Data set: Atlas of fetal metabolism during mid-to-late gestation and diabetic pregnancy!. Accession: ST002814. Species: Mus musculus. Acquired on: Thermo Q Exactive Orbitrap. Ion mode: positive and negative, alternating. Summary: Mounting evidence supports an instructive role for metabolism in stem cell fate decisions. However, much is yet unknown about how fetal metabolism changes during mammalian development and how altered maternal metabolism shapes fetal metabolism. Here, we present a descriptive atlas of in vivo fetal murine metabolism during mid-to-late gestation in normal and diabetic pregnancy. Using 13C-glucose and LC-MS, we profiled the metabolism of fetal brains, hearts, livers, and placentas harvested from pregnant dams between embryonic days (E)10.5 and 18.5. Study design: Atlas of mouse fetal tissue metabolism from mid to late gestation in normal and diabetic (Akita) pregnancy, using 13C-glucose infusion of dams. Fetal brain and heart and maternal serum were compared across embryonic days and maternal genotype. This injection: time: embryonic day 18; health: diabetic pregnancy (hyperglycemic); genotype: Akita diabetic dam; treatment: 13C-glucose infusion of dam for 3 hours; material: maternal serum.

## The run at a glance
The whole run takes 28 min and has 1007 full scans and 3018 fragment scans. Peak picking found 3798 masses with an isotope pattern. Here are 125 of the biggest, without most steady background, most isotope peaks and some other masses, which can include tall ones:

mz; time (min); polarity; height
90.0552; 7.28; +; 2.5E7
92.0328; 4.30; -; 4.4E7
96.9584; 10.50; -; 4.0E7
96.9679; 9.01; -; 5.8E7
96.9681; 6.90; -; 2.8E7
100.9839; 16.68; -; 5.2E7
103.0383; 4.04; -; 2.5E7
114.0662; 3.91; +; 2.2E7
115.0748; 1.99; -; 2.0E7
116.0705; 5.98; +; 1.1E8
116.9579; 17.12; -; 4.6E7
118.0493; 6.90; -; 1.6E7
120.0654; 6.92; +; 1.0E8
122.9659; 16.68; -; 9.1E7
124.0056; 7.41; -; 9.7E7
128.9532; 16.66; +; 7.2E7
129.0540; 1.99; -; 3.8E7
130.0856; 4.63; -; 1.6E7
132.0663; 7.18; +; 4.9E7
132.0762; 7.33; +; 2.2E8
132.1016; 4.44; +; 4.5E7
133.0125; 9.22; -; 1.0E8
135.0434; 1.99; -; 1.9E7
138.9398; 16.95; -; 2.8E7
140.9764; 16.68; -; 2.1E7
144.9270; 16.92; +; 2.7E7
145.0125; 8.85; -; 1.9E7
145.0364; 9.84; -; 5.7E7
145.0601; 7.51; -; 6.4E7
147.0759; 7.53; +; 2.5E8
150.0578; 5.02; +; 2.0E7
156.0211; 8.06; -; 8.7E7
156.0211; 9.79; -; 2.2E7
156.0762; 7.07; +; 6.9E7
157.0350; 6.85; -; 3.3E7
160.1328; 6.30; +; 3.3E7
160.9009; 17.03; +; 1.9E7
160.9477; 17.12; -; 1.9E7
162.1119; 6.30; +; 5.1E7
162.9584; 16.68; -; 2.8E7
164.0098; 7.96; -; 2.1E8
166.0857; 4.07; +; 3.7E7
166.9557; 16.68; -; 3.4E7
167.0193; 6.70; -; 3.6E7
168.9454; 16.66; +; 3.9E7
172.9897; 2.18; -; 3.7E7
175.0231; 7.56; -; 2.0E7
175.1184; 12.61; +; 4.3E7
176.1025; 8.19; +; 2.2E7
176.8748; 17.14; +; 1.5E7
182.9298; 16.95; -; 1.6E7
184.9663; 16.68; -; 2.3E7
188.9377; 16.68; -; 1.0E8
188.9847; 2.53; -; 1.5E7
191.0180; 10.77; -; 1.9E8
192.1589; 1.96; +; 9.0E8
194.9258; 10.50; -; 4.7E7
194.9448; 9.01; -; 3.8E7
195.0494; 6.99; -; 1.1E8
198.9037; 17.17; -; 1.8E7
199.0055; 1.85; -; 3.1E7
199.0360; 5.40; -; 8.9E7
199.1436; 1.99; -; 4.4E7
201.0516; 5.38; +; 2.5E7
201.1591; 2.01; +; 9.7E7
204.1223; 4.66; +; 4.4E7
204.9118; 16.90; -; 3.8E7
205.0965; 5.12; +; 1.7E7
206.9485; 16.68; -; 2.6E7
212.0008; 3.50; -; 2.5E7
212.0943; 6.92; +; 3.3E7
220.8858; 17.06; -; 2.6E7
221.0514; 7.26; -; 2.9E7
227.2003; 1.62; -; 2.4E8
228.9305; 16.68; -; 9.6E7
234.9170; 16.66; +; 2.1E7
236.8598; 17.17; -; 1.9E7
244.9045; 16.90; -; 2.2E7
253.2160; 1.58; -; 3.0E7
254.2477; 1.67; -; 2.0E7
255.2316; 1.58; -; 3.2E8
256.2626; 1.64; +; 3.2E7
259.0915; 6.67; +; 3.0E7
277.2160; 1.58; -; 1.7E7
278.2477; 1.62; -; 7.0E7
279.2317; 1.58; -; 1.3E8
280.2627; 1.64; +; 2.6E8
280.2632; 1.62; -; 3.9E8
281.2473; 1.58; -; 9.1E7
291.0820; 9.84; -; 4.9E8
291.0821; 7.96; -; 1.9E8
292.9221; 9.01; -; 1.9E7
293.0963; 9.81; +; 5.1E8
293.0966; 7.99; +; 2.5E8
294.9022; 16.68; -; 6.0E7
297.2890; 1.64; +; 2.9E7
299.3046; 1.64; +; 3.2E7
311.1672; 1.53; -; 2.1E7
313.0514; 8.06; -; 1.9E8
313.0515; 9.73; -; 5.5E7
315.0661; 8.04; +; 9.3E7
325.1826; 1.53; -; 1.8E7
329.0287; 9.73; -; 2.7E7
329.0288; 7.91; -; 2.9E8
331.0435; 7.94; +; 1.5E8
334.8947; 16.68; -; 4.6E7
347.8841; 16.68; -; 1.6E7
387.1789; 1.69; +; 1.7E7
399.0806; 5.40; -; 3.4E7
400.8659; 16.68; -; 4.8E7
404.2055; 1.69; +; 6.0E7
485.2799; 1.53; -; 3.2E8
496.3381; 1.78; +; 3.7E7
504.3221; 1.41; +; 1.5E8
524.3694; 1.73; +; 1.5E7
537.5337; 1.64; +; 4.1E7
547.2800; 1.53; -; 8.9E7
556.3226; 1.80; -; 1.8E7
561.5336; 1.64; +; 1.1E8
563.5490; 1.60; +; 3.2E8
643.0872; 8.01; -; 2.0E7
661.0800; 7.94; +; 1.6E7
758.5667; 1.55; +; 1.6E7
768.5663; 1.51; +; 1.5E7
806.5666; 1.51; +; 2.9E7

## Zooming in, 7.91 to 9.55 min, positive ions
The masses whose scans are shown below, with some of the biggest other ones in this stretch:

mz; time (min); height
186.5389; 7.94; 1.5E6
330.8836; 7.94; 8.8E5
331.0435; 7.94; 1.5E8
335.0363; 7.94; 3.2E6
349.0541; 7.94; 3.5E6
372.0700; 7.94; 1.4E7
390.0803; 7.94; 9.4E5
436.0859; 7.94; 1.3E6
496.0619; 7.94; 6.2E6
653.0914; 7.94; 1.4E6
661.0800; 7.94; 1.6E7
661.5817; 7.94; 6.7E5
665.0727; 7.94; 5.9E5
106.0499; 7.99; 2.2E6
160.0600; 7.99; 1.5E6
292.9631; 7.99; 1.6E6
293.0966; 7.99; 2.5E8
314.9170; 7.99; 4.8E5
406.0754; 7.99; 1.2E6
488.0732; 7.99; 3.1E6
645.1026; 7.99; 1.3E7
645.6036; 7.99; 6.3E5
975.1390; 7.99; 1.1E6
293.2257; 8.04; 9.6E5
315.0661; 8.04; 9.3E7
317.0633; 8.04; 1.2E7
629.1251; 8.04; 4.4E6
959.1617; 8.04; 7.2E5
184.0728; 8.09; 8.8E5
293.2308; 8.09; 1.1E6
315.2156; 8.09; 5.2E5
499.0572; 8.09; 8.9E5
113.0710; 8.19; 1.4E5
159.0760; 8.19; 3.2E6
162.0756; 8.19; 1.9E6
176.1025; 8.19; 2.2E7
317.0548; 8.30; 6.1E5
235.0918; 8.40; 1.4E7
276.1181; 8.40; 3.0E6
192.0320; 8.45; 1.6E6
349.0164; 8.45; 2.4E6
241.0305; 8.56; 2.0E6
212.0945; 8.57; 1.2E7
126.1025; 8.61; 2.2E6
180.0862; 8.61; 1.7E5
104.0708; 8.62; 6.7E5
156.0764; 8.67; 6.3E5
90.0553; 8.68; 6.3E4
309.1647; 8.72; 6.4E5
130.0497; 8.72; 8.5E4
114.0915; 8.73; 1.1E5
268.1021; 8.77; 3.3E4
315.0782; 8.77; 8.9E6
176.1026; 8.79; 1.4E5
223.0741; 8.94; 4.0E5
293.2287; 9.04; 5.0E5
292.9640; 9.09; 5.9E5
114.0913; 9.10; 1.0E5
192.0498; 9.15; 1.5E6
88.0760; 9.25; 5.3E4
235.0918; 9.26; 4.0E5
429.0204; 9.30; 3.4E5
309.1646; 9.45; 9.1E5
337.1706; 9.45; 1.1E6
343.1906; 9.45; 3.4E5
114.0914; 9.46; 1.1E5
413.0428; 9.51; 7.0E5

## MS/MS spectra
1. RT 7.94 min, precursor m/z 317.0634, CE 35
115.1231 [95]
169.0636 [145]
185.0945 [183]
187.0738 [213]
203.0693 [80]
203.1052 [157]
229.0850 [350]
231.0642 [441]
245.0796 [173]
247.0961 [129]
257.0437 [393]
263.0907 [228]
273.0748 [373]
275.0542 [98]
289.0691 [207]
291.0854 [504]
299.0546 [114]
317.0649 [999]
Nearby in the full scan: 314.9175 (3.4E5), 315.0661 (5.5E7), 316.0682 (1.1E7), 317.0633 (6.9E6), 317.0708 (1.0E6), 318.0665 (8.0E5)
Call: Losses from the precursor: CO to 289.0691, CO2 to 273.0748, C2H4O2 to 257.0437, C3H2O3 to 231.0642. Low-mass fragments fit 115.1231 C6H15N2+. No confident formula. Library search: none.

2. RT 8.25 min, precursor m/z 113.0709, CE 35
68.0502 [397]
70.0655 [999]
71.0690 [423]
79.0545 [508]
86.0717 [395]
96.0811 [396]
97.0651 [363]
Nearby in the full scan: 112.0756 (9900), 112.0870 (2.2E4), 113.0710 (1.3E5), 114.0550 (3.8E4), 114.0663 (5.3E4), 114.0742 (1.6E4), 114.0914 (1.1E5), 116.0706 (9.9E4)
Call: Composition C5H9N2O+; not identified further. Possibly formed in the source. Much of the strong signal is not assigned to this ion.

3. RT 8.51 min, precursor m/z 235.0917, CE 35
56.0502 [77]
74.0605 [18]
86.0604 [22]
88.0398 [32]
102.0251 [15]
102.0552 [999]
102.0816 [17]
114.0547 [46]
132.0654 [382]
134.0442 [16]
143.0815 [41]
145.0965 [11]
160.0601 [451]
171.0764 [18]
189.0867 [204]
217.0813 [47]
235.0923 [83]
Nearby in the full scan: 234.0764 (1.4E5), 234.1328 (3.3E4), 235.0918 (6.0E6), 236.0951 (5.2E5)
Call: [M+H]+ of C8H14N2O6, probably Ethylenediaminetriacetic acid, O=C(O)CNCCN(CC(=O)O)CC(=O)O. Estimated probability 0.71.
Annotated peaks:
56.0502 C3H6N+ (loss of C5H9NO6)
102.0552 C4H8NO2+ (loss of C4H7NO4)
114.0547 C5H8NO2+ (loss of C3H7NO4)
132.0654 C5H10NO3+ (loss of C3H5NO3)
143.0815 C6H11N2O2+ (loss of C2H4O4)
160.0601 C6H10NO4+ (loss of C2H5NO2)
189.0867 C7H13N2O4+ (loss of CH2O2)
217.0813 C8H13N2O5+ (loss of H2O)
235.0923 C8H15N2O6+ (precursor)
Possible structures for C8H14N2O6 [M+H]+ (probability):
Ethylenediaminetriacetic acid, O=C(O)CNCCN(CC(=O)O)CC(=O)O: 0.71
not listed: 0.29

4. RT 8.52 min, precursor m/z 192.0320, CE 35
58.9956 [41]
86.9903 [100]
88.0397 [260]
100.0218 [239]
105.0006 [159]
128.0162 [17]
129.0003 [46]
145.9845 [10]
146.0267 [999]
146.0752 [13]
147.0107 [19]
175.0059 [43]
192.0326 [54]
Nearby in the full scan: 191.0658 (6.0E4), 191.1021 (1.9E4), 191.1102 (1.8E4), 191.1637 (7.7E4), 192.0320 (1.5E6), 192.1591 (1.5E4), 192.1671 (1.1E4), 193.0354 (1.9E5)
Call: [M+H]+ of C6H9NO4S; best candidate, uncertain: 2-methyl-1,3-thiazolidine-2,4-dicarboxylic acid, CC1(C(=O)O)NC(C(=O)O)CS1. Estimated probability 0.50. Class: Carboxylic acids and derivatives.
Annotated peaks:
58.9956 C2H3S+ (loss of C4H7NO4)
86.9903 C3H3OS+ (loss of C3H7NO3)
88.0397 C3H6NO2+ (loss of C3H4O2S)
100.0218 C4H6NS+ (loss of C2H4O4)
105.0006 C3H5O2S+ (loss of C3H5NO2)
129.0003 C5H5O2S+ (loss of CH5NO2)
146.0267 C5H8NO2S+ (loss of CH2O2)
175.0059 C6H7O4S+ (loss of NH3)
192.0326 C6H10NO4S+ (precursor)
Possible structures for C6H9NO4S [M+H]+ (probability):
2-methyl-1,3-thiazolidine-2,4-dicarboxylic acid, CC1(C(=O)O)NC(C(=O)O)CS1: 0.50
2-(carboxymethyl)-1,3-thiazolidine-4-carboxylic acid, O=C(O)CC1NC(C(=O)O)CS1: 0.08
2-methyl-1,3-thiazolidine-2,5-dicarboxylic acid, CC1(C(=O)O)NCC(C(=O)O)S1: 0.05
thiomorpholine-3,5-dicarboxylic acid, O=C(O)C1CSCC(C(=O)O)N1: 0.04
not listed: 0.33

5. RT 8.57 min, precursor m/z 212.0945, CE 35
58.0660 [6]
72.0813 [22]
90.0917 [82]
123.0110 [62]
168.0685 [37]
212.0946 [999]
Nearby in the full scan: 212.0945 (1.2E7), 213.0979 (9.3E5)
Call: Composition C7H18NO4S+; not identified further. Estimated probability 1.00. Class: Organic sulfonic acids and derivatives.
Annotated peaks:
58.0660 C3H8N+ (loss of C4H10O4S)
72.0813 C4H10N+ (loss of C3H8O4S)
90.0917 C4H12NO+ (loss of C3H6O3S)
123.0110 C3H7O3S+ (loss of C4H11NO)
168.0685 C5H14NO3S+ (loss of C2H4O)
212.0946 C7H18NO4S+ (precursor)

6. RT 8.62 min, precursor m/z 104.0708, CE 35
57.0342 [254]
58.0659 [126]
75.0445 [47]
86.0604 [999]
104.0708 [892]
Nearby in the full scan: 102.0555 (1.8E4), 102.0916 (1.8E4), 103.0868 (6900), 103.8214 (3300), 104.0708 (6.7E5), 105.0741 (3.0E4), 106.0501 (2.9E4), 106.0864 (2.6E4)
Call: [M+H]+ of C4H9NO2; best candidate, uncertain: 3-aminoisobutanoic acid, CC(CN)C(=O)O. Estimated probability 0.62.
Annotated peaks:
57.0342 C3H5O+ (loss of CH5NO)
58.0659 C3H8N+ (loss of CH2O2)
75.0445 C3H7O2+ (loss of CH3N)
86.0604 C4H8NO+ (loss of H2O)
104.0708 C4H10NO2+ (precursor)
Possible structures for C4H9NO2 [M+H]+ (probability):
3-aminoisobutanoic acid, CC(CN)C(=O)O: 0.62
not listed: 0.38

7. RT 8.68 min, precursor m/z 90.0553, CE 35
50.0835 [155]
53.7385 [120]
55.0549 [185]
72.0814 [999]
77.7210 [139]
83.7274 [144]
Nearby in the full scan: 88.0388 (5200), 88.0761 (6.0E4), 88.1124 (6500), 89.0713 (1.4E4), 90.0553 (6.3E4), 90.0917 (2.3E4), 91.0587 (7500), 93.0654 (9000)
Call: Composition C3H8NO2+; not identified further. Much of the strong signal is not assigned to this ion.

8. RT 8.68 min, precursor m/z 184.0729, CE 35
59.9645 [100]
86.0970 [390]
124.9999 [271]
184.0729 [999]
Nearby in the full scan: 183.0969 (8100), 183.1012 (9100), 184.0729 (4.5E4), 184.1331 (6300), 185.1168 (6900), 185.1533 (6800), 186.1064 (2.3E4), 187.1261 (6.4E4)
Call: Ion formula probably C5H15NO4P+. Estimated probability 0.79.
Annotated peaks:
86.0970 C5H12N+ (loss of H3PO4)
124.9999 C2H6O4P+ (loss of C3H9N)
184.0729 C5H15NO4P+ (precursor)

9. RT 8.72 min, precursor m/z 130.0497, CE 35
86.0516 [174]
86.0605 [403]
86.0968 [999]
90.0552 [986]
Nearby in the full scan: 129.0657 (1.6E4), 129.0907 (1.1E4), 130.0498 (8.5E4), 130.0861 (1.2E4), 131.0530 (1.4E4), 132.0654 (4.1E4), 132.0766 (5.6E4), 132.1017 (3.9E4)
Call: Ion formula probably C5H8NO3+. This ion alone may not settle the call. Estimated probability 0.54.
Annotated peaks:
86.0605 C4H8NO+ (loss of CO2)

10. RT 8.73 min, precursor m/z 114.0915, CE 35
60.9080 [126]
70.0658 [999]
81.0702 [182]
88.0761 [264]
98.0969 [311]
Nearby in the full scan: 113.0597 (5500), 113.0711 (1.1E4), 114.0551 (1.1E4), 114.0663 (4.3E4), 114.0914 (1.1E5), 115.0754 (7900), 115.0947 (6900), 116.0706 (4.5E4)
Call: Ion C6H12NO+, likely [M+H]+ of C6H11NO; structure open. Estimated probability 0.82.
Annotated peaks:
70.0658 C4H8N+ (loss of C2H4O)
88.0761 C4H10NO+ (loss of C2H2)
Possible structures for C6H13NO2 [M+H-H2O]+ (probability):
4-(2-Hydroxyethyl)morpholine, OCCN1CCOCC1: 0.10
not listed: 0.90

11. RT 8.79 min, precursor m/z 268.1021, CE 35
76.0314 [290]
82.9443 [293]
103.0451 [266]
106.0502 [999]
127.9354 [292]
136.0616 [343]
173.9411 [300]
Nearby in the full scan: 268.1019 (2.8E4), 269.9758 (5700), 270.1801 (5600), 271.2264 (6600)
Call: Ion C9H18NO8+, likely [M+H]+ of C9H17NO8; structure open. This scan alone may not settle the call. Estimated probability 0.92.
Annotated peaks:
106.0502 C3H8NO3+ (loss of C6H10O5)
136.0616 C4H10NO4+ (loss of C5H8O4)
Possible structures for C9H17NO8 [M+H]+ (probability):
O-(alpha-mannosyl)-serine, NC(COC1OC(CO)C(O)C(O)C1O)C(=O)O: 0.13
O=C(O)C(CO)NC1OC(CO)C(O)C(O)C1O: 0.13
not listed: 0.74

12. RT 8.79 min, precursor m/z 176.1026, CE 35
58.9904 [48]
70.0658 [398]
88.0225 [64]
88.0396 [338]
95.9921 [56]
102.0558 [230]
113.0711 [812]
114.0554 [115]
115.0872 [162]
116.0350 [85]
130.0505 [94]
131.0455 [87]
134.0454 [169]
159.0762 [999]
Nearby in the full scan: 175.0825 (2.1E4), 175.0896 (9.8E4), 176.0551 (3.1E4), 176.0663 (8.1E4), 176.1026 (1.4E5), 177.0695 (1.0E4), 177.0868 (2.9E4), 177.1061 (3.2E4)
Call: Losses from the precursor: NH3 to 159.0762. Low-mass fragments fit 115.0872 C5H11N2O+, 114.0554 C5H8NO2+, 113.0711 C5H9N2O+, 102.0558 C4H8NO2+, 88.0396 C3H6NO2+, 70.0658 C4H8N+. No confident formula. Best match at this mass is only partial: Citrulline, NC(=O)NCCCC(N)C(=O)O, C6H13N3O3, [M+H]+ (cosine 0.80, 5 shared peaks). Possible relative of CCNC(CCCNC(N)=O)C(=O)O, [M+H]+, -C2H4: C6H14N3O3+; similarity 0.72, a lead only. The spectrum may be mixed.

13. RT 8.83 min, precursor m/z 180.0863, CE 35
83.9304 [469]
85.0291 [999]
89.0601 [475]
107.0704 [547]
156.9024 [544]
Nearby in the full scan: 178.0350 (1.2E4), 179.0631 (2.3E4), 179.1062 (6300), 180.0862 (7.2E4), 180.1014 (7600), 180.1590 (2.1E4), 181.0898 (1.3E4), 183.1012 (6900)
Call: Ion formula probably C6H14NO5+. Estimated probability 0.84.
Annotated peaks:
85.0291 C4H5O2+
89.0601 C4H9O2+ (loss of C2H5NO3)
107.0704 C4H11O3+ (loss of C2H3NO2)

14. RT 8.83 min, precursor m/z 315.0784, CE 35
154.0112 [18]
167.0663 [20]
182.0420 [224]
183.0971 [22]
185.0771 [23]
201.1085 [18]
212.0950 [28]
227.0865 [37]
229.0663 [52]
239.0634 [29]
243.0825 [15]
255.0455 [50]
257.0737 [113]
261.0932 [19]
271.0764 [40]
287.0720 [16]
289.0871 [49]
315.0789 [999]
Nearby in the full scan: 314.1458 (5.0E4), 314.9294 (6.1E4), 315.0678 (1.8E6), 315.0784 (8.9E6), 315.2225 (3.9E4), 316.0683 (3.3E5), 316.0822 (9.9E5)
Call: [M+Na]+ of C10H16N2O8, probably EDTA, O=C(O)CN(CCN(CC(=O)O)CC(=O)O)CC(=O)O. Estimated probability 0.86.
Annotated peaks:
154.0112 C4H5NNaO4+ (loss of C6H11NO4)
182.0420 C6H9NNaO4+ (loss of C4H7NO4)
227.0865 C6H15N2O7+ (loss of C4HNaO)
239.0634 C8H12N2NaO5+ (loss of C2H4O3)
255.0455 C9H12NaO7+ (loss of CH4N2O)
257.0737 C8H14N2NaO6+ (loss of C2H2O2)
315.0789 C10H16N2NaO8+ (precursor)
Possible structures for C10H16N2O8 [M+Na]+ (probability):
EDTA, O=C(O)CN(CCN(CC(=O)O)CC(=O)O)CC(=O)O: 0.86
not listed: 0.14

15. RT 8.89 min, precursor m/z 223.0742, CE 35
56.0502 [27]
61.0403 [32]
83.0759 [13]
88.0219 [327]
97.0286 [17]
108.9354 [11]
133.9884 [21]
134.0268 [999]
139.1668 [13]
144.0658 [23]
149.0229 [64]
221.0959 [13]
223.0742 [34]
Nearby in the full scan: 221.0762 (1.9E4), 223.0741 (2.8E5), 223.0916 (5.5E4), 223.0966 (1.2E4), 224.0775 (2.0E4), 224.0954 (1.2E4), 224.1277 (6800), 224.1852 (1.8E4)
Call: [M+H]+ of C7H14N2O4S, probably Cystathionine, NC(CCSCC(N)C(=O)O)C(=O)O. Estimated probability 0.90.
Annotated peaks:
88.0219 C3H6NS+ (loss of C4H9NO4)
134.0268 C4H8NO2S+ (loss of C3H7NO2)
223.0742 C7H15N2O4S+ (precursor)
Possible structures for C7H14N2O4S [M+H]+ (probability):
Cystathionine, NC(CCSCC(N)C(=O)O)C(=O)O: 0.90
not listed: 0.10

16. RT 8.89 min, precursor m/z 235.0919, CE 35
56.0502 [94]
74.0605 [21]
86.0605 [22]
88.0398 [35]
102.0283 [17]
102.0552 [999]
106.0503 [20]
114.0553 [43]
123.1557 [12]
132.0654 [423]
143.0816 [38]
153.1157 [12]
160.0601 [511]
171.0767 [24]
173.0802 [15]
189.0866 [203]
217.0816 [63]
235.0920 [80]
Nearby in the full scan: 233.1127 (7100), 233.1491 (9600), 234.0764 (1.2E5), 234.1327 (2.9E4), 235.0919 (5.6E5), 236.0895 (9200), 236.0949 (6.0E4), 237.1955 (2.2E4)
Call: [M+H]+ of C8H14N2O6, probably Ethylenediaminetriacetic acid, O=C(O)CNCCN(CC(=O)O)CC(=O)O. Estimated probability 0.71.
Annotated peaks:
56.0502 C3H6N+ (loss of C5H9NO6)
102.0552 C4H8NO2+ (loss of C4H7NO4)
114.0553 C5H8NO2+ (loss of C3H7NO4)
132.0654 C5H10NO3+ (loss of C3H5NO3)
160.0601 C6H10NO4+ (loss of C2H5NO2)
189.0866 C7H13N2O4+ (loss of CH2O2)
217.0816 C8H13N2O5+ (loss of H2O)
235.0920 C8H15N2O6+ (precursor)
Possible structures for C8H14N2O6 [M+H]+ (probability):
Ethylenediaminetriacetic acid, O=C(O)CNCCN(CC(=O)O)CC(=O)O: 0.71
not listed: 0.29

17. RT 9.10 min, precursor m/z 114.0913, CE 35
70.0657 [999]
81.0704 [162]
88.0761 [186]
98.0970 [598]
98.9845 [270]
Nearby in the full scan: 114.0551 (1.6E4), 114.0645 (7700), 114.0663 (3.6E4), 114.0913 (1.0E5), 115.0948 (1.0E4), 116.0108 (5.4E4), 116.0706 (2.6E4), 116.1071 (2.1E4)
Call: Ion C6H12NO+, likely [M+H]+ of C6H11NO; structure open. Estimated probability 0.70.
Annotated peaks:
70.0657 C4H8N+ (loss of C2H4O)
88.0761 C4H10NO+ (loss of C2H2)
Possible structures for C6H11NO [M+H]+ (probability):
2,4,5-trimethyl-2,5-dihydro-1,3-oxazole, CC1=NC(C)OC1C: 0.26
not listed: 0.74

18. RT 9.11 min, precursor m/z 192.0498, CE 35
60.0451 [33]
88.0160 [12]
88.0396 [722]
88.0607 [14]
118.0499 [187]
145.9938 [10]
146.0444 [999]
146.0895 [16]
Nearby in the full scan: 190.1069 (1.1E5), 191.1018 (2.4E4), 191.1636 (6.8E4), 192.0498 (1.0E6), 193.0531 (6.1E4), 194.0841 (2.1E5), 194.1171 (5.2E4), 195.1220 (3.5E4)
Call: [M+H]+ of C6H9NO6, probably Nitrilotriacetic acid, O=C(O)CN(CC(=O)O)CC(=O)O. Estimated probability 0.88.
Annotated peaks:
88.0396 C3H6NO2+ (loss of C3H4O4)
118.0499 C4H8NO3+ (loss of C2H2O3)
146.0444 C5H8NO4+ (loss of CH2O2)
Possible structures for C6H9NO6 [M+H]+ (probability):
Nitrilotriacetic acid, O=C(O)CN(CC(=O)O)CC(=O)O: 0.88
not listed: 0.12

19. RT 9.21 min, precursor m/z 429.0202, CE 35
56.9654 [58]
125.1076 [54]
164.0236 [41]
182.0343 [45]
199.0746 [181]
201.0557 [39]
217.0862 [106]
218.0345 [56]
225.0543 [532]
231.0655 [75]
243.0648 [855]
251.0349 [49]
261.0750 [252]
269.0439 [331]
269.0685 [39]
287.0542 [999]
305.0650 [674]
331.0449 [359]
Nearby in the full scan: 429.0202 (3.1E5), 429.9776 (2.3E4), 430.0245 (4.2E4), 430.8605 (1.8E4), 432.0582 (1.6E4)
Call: Losses from the precursor: H3PO4 to 331.0449. Low-mass fragments fit 125.1076 C7H13N2+. Tentative formulas, best first: C16H14O12P+, score 0.26; C10H15N4O11P2+, score 0.19. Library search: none.

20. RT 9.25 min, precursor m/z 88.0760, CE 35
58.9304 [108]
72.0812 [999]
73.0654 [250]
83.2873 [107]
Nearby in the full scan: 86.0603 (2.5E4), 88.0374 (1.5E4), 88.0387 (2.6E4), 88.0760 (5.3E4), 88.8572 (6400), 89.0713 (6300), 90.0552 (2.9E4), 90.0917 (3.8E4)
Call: Ion formula probably C4H10NO+.

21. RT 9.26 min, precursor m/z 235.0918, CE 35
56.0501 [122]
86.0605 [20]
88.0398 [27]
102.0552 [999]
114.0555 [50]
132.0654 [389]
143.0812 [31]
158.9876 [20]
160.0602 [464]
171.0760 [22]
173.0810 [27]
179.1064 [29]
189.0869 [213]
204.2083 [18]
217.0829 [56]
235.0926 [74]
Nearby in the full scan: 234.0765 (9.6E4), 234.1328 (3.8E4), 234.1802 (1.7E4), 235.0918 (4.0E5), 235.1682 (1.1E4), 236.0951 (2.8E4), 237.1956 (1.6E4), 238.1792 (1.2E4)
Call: [M+H]+ of C8H14N2O6, probably Ethylenediaminetriacetic acid, O=C(O)CNCCN(CC(=O)O)CC(=O)O. Estimated probability 0.71.
Annotated peaks:
56.0501 C3H6N+ (loss of C5H9NO6)
102.0552 C4H8NO2+ (loss of C4H7NO4)
114.0555 C5H8NO2+ (loss of C3H7NO4)
132.0654 C5H10NO3+ (loss of C3H5NO3)
160.0602 C6H10NO4+ (loss of C2H5NO2)
189.0869 C7H13N2O4+ (loss of CH2O2)
217.0829 C8H13N2O5+ (loss of H2O)
235.0926 C8H15N2O6+ (precursor)
Possible structures for C8H14N2O6 [M+H]+ (probability):
Ethylenediaminetriacetic acid, O=C(O)CNCCN(CC(=O)O)CC(=O)O: 0.71
not listed: 0.29

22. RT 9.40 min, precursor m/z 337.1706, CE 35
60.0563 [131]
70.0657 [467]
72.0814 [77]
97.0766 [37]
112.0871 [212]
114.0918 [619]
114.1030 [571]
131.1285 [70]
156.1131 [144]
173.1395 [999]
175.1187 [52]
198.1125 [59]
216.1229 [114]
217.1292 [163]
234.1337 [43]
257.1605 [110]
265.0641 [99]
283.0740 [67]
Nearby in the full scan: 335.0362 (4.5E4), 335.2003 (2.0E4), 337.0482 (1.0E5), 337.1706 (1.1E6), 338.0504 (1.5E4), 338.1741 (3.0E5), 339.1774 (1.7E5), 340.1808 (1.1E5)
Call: Ion formula probably C12H25N4O7+. Estimated probability 0.64.
Annotated peaks:
70.0657 C4H8N+
72.0814 C4H10N+
112.0871 C5H10N3+
114.0918 C6H12NO+
114.1030 C5H12N3+
131.1285 C5H15N4+
156.1131 C7H14N3O+ (loss of C5H11NO6)
173.1395 C7H17N4O+ (loss of C5H8O6)
175.1187 C6H15N4O2+ (loss of C6H10O5)
198.1125 C10H16NO3+ (loss of C2H9N3O4)
216.1229 C10H18NO4+ (loss of C2H7N3O3)
217.1292 C8H17N4O3+ (loss of C4H8O4)
234.1337 C10H20NO5+ (loss of C2H5N3O2)
257.1605 C11H21N4O3+ (loss of CH4O4)

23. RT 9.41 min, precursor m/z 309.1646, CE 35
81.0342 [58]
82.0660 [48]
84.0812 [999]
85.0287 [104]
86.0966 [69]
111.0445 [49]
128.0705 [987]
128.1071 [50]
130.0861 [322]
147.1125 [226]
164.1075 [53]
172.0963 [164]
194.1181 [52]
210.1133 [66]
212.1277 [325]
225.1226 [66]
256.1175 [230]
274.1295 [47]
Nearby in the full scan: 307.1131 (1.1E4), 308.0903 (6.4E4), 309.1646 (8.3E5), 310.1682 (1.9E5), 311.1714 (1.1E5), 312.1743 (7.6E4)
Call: [M+H]+ of C12H24N2O7; best candidate, uncertain: fructosyl-lysine, NC(CCCCNCC(=O)C(O)C(O)C(O)CO)C(=O)O. Estimated probability 0.52. Class: Carboxylic acids and derivatives.
Annotated peaks:
81.0342 C5H5O+
82.0660 C5H8N+
84.0812 C5H10N+
85.0287 C4H5O2+
86.0966 C5H12N+
111.0445 C6H7O2+
128.0705 C6H10NO2+ (loss of C6H15NO5)
128.1071 C7H14NO+ (loss of C5H11NO6)
130.0861 C6H12NO2+ (loss of C6H13NO5)
147.1125 C6H15N2O2+ (loss of C6H10O5)
164.1075 C10H14NO+
172.0963 C8H14NO3+ (loss of C4H11NO4)
194.1181 C11H16NO2+
210.1133 C11H16NO3+
212.1277 C11H18NO3+
225.1226 C11H17N2O3+
256.1175 C12H18NO5+ (loss of 2 H2O + NH3)
274.1295 C12H20NO6+ (loss of H2O + NH3)
Possible structures for C12H24N2O7 [M+H]+ (probability):
fructosyl-lysine, NC(CCCCNCC(=O)C(O)C(O)C(O)CO)C(=O)O: 0.52
NC(CCCCNC(C=O)C(O)C(O)C(O)CO)C(=O)O: 0.09
NC(CCCCNC1OC(CO)C(O)C(O)C1O)C(=O)O: 0.07
NC(CCCCNC1(CO)OC(CO)C(O)C1O)C(=O)O: 0.03
Glucoselysine, NC(CCCCNC1C(O)OC(CO)C(O)C1O)C(=O)O: 0.03
not listed: 0.26

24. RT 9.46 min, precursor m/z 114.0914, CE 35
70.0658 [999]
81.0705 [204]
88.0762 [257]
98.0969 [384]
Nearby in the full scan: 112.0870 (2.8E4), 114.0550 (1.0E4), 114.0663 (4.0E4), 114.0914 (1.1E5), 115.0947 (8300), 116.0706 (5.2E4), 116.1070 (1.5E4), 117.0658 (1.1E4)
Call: Ion C6H12NO+, likely [M+H]+ of C6H11NO; structure open. Estimated probability 0.82.
Annotated peaks:
70.0658 C4H8N+ (loss of C2H4O)
88.0762 C4H10NO+ (loss of C2H2)
Possible structures for C6H13NO2 [M+H-H2O]+ (probability):
4-(2-Hydroxyethyl)morpholine, OCCN1CCOCC1: 0.10
not listed: 0.90

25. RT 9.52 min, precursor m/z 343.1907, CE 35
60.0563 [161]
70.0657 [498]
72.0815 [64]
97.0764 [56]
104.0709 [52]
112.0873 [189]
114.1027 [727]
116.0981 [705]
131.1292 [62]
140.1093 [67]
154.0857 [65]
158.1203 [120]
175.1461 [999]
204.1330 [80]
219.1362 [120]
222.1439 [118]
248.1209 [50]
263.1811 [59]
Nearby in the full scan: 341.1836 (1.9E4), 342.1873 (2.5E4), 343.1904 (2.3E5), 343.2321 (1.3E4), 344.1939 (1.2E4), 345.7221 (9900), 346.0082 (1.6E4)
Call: Low-mass fragments fit 131.1292 C5H15N4+, 104.0709 C4H10NO2+, 97.0764 C5H9N2+, 72.0815 C4H10N+, 70.0657 C4H8N+. No confident formula. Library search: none.

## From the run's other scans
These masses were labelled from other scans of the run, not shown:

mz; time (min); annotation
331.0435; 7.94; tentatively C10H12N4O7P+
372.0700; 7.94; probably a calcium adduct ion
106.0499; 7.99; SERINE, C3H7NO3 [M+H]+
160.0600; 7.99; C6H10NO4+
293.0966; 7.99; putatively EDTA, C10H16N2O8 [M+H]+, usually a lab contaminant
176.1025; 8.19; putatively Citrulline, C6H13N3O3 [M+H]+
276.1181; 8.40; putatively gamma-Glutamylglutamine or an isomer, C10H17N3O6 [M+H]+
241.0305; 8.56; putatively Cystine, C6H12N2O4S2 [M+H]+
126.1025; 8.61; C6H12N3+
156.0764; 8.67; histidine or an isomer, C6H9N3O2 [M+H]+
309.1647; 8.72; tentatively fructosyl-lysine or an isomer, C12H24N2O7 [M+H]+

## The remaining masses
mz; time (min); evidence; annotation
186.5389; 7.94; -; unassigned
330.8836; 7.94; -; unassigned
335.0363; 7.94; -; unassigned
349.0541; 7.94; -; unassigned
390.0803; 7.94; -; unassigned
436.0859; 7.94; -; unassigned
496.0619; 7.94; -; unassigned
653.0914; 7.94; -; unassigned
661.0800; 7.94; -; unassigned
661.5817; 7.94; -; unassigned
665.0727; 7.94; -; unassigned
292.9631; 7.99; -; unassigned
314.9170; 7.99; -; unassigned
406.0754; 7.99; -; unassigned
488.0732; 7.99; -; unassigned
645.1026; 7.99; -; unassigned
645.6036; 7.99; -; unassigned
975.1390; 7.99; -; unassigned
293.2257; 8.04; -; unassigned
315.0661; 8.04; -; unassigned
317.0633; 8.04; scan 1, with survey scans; probably an isotope peak of 315.0661
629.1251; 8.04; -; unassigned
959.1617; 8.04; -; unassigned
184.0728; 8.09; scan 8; tentatively C5H15NO4P+
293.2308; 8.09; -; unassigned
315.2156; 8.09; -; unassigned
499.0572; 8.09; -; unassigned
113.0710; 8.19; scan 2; probably C5H9N2O+ (the spectrum may be mixed)
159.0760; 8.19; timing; probably [M+H-NH3]+ of the molecule that gives 176.1025 (putatively Citrulline)
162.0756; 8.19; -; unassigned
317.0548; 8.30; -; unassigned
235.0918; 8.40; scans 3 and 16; likely Ethylenediaminetriacetic acid, C8H14N2O6 [M+H]+
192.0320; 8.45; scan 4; tentatively 2-methyl-1,3-thiazolidine-2,4-dicarboxylic acid, C6H9NO4S [M+H]+
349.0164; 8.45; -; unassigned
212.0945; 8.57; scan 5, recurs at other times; C7H18NO4S+ (perhaps background, or a peak's tail)
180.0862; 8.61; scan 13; tentatively C6H14NO5+
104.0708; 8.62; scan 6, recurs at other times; tentatively 3-aminoisobutanoic acid, C4H9NO2 [M+H]+ (perhaps background, or a peak's tail)
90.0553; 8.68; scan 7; probably C3H8NO2+ (the spectrum may be mixed)
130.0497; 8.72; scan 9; tentatively C5H8NO3+
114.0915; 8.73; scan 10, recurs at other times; probably C6H11NO [M+H]+ (perhaps background, or a peak's tail)
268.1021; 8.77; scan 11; probably C9H17NO8 [M+H]+
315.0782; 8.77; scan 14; likely EDTA, C10H16N2O8 [M+Na]+, usually a lab contaminant
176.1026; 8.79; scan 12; unassigned
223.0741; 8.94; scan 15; likely Cystathionine, C7H14N2O4S [M+H]+
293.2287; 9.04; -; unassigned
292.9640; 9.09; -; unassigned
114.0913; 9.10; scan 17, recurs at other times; probably C6H11NO [M+H]+ (perhaps background, or a peak's tail)
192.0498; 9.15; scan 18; likely Nitrilotriacetic acid, C6H9NO6 [M+H]+, usually a lab contaminant
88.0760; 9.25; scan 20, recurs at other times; tentatively C4H10NO+ (perhaps background, or a peak's tail)
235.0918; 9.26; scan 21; likely Ethylenediaminetriacetic acid, C8H14N2O6 [M+H]+
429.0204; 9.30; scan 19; unassigned
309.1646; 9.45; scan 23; tentatively fructosyl-lysine, C12H24N2O7 [M+H]+
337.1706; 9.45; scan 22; tentatively C12H25N4O7+
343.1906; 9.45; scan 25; unassigned
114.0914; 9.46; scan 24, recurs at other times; probably C6H11NO [M+H]+ (perhaps background, or a peak's tail)
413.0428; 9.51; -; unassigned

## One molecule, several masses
- At 8.19 min, 2 masses probably come from one molecule, putatively Citrulline (C6H13N3O3): 176.1025 [M+H]+ and 159.0760 [M+H-NH3]+.